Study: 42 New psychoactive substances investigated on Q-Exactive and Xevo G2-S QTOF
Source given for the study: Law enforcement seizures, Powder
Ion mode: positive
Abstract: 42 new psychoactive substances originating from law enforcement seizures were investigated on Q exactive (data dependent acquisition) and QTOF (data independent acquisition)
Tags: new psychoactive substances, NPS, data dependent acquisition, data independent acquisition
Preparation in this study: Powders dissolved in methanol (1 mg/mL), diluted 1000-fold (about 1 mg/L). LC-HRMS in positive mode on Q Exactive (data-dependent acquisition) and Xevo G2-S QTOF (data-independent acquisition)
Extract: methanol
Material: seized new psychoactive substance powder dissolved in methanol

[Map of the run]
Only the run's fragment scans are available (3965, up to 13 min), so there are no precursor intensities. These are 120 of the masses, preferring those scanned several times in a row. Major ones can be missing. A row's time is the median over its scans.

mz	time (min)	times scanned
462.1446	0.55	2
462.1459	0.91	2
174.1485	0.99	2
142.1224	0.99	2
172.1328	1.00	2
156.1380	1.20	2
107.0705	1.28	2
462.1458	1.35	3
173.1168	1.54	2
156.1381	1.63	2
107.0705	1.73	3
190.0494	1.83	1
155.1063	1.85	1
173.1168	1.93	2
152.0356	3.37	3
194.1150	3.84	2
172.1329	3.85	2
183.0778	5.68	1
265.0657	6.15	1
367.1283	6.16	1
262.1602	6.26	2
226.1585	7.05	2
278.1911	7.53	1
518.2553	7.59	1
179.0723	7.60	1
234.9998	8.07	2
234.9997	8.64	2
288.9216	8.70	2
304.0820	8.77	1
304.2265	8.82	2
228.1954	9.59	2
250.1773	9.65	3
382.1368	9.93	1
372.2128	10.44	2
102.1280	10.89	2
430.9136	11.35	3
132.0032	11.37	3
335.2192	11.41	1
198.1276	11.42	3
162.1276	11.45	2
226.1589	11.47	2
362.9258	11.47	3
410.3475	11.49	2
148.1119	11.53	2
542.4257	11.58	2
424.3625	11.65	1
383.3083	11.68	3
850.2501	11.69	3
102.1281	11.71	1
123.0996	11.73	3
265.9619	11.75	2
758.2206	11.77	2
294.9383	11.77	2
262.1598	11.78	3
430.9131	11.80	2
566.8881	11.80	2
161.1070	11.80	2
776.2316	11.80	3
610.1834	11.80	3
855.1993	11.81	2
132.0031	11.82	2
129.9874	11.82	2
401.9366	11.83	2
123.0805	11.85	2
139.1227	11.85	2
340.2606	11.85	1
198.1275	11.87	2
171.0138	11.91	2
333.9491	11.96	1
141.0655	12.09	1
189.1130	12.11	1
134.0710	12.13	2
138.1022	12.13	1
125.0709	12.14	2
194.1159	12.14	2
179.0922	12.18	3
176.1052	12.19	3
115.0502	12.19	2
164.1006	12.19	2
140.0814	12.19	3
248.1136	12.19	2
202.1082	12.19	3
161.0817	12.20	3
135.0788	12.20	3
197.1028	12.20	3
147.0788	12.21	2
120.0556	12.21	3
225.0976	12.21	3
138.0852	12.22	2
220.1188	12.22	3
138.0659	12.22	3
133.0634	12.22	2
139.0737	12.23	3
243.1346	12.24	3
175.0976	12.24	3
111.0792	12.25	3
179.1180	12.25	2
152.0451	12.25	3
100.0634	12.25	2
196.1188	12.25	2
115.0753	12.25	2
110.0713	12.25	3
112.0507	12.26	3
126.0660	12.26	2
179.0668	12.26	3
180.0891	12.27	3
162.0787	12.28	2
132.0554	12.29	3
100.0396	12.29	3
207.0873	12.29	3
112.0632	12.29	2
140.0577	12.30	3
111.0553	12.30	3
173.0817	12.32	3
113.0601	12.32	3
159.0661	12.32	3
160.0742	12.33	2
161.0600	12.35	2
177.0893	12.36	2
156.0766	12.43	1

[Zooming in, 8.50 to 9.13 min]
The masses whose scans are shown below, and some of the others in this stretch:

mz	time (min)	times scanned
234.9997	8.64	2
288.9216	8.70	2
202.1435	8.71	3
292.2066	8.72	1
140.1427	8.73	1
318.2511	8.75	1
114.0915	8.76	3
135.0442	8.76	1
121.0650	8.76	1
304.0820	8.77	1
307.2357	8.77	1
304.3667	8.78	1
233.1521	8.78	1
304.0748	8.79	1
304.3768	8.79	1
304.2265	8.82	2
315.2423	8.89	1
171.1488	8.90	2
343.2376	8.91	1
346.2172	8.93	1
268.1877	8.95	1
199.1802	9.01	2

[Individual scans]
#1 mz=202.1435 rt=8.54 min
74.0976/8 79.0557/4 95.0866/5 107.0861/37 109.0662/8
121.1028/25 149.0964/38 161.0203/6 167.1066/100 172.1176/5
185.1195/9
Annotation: Ion C10H20NO3+, likely [M+NH4]+ of C10H16O3; structure open.
Ranked candidates for C10H16O3 [M+NH4]+:
CC(=O)CCCCC1CCC(=O)O1 (in silico), p=17%
CC(=O)CCC1CC(=O)OC1(C)C, p=3%
6,6-dimethyl-5-(2-oxopropyl)oxan-2-one, CC(=O)CC1CCC(=O)OC1(C)C, p=3%
none of these, p=77%

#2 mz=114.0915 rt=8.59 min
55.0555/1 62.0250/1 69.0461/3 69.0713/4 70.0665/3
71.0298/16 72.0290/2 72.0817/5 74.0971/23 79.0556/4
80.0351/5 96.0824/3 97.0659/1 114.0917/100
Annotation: Ion C6H12NO+, likely [M+H]+ of C6H11NO; structure open.
Ranked candidates for C6H11NO [M+H]+:
Caprolactam, OC1=NCCCCC1, p=39%
azepan-4-one, O=C1CCCNCC1, p=3%
2-Acetylpyrrolidine, CC(=O)C1CCCN1, p=3%
none of these, p=55%

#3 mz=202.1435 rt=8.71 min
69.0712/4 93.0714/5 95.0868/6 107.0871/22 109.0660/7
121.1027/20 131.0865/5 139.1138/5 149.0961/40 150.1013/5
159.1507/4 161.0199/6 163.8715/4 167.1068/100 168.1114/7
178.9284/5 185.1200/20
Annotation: Ion C10H20NO3+, likely [M+NH4]+ of C10H16O3; structure open.
Ranked candidates for C10H16O3 [M+NH4]+:
CC(=O)CCCCC1CCC(=O)O1 (in silico), p=17%
CC(=O)CCC1CC(=O)OC1(C)C, p=3%
6,6-dimethyl-5-(2-oxopropyl)oxan-2-one, CC(=O)CC1CCC(=O)OC1(C)C, p=3%
none of these, p=77%

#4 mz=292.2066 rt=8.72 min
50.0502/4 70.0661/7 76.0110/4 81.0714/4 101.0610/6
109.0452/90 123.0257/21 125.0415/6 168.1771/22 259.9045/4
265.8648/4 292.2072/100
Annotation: Ion formula C18H27FNO+; adduct and structure open.

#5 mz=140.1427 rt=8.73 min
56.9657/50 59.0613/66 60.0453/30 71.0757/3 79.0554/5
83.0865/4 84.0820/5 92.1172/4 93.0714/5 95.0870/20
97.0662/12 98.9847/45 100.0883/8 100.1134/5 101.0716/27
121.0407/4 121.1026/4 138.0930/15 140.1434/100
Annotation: Low-mass fragments fit 84.0820 C5H10N+, 83.0865 C6H11+. No confident formula. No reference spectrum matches.

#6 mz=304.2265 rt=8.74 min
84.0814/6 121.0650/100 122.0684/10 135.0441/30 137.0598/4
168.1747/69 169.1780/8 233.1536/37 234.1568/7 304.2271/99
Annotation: Ion formula C19H30NO2+; adduct and structure open.

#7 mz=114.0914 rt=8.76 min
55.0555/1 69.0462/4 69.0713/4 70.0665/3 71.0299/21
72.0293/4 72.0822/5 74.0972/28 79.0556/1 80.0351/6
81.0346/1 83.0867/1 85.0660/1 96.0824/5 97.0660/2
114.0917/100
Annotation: Ion C6H12NO+, likely [M+H]+ of C6H11NO; structure open.
Ranked candidates for C6H11NO [M+H]+:
Caprolactam, OC1=NCCCCC1, p=39%
azepan-4-one, O=C1CCCNCC1, p=3%
2-Acetylpyrrolidine, CC(=O)C1CCCN1, p=3%
none of these, p=55%

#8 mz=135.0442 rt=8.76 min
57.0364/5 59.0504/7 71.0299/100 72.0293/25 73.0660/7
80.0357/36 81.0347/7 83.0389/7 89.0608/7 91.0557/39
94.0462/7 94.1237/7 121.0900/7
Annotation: Losses from the precursor: CO2 to 91.0557. Low-mass fragments fit 91.0557 C7H7+, 59.0504 C3H7O+. Commonly read as 91.0557 (benzyl or tropylium), though other structures fit. No confident formula. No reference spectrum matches.

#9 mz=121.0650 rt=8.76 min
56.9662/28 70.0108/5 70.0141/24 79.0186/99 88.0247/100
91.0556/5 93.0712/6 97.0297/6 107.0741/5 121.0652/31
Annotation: Losses from the precursor: C3H6 to 79.0186. Ion formula C8H9O+; adduct and structure open. Much of the strong signal is not assigned to this ion.

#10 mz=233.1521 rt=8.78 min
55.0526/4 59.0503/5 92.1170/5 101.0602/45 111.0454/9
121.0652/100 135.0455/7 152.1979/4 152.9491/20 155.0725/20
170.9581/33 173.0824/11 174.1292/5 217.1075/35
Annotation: Tentative composition C15H21O2+.

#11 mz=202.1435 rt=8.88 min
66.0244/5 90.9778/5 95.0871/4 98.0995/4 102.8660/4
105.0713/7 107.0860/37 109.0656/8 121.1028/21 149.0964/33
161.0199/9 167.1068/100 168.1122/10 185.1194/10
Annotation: Ion C10H20NO3+, likely [M+NH4]+ of C10H16O3; structure open. Likely class: Lactones.
Ranked candidates for C10H16O3 [M+NH4]+:
CC(=O)CCCCC1CCC(=O)O1 (in silico), p=17%
CC(=O)CCC1CC(=O)OC1(C)C, p=3%
6,6-dimethyl-5-(2-oxopropyl)oxan-2-one, CC(=O)CC1CCC(=O)OC1(C)C, p=3%
none of these, p=77%

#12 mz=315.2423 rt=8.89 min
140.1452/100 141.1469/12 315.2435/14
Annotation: Low-mass fragments fit 140.1452 C9H18N+. Candidate ion formulas, none certain: C20H31N2O+, score 0.70. If right, neutral C20H30N2O, [M+H]+. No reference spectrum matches.

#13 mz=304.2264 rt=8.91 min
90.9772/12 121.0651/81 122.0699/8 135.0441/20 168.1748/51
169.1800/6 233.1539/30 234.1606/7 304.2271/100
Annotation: Ion formula C19H30NO2+; adduct and structure open.

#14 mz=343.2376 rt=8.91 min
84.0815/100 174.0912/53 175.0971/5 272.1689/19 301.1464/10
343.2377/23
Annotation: Tentative composition C21H31N2O2+.

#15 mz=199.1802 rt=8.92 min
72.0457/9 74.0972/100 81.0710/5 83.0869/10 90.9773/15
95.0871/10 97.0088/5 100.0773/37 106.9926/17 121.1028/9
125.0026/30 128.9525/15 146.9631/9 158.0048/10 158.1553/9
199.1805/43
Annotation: Ion C11H23N2O+, likely [M+H]+ of C11H22N2O; structure open.
Ranked candidates for C11H22N2O [M+H]+:
3-cyclohexyl-1,1-diethylurea, CCN(CC)C(=O)NC1CCCCC1, p=36%
none of these, p=64%

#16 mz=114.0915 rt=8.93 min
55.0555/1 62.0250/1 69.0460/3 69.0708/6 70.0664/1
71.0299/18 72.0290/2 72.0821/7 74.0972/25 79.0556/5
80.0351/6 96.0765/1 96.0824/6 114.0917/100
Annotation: Ion C6H12NO+, likely [M+H]+ of C6H11NO; structure open.
Ranked candidates for C6H11NO [M+H]+:
Caprolactam, OC1=NCCCCC1, p=39%
azepan-4-one, O=C1CCCNCC1, p=3%
2-Acetylpyrrolidine, CC(=O)C1CCCN1, p=3%
none of these, p=55%

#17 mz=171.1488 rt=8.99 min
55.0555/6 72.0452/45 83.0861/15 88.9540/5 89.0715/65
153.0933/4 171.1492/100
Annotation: Ion C9H19N2O+, likely [M+H]+ of C9H18N2O; structure open.
Ranked candidates for C9H18N2O [M+H]+:
3-Cyclohexyl-1,1-dimethylurea, CN(C)C(=O)NC1CCCCC1, p=49%
none of these, p=51%

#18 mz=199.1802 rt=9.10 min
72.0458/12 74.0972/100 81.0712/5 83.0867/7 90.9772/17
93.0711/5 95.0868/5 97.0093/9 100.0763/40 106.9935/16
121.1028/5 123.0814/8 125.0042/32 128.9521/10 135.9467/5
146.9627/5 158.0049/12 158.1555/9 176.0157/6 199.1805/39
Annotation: Ion C11H23N2O+, likely [M+H]+ of C11H22N2O; structure open. Likely class: Organic carbonic acids and derivatives.
Ranked candidates for C11H22N2O [M+H]+:
3-cyclohexyl-1,1-diethylurea, CCN(CC)C(=O)NC1CCCCC1, p=36%
none of these, p=64%

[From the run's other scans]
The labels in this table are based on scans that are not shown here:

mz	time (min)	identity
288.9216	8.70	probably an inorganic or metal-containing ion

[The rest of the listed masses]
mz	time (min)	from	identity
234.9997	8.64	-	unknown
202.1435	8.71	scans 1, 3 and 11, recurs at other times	probably C10H16O3 [M+NH4]+ (perhaps background, or a peak's tail)
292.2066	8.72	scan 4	C18H27FNO+
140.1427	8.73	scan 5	unknown
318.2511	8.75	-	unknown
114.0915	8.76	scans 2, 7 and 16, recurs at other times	probably C6H11NO [M+H]+ (perhaps background, or a peak's tail)
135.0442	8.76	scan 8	unknown
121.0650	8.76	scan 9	probably C8H9O+ (the spectrum may be mixed)
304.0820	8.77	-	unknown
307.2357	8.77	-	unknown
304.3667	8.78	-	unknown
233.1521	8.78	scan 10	tentatively C15H21O2+
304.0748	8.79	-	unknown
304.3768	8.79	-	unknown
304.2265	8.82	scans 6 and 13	C19H30NO2+
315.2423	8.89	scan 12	unknown
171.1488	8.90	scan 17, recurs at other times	probably C9H18N2O [M+H]+ (perhaps background, or a peak's tail)
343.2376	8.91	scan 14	tentatively C21H31N2O2+
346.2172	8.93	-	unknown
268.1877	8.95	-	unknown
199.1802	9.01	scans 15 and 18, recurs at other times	probably C11H22N2O [M+H]+ (perhaps background, or a peak's tail)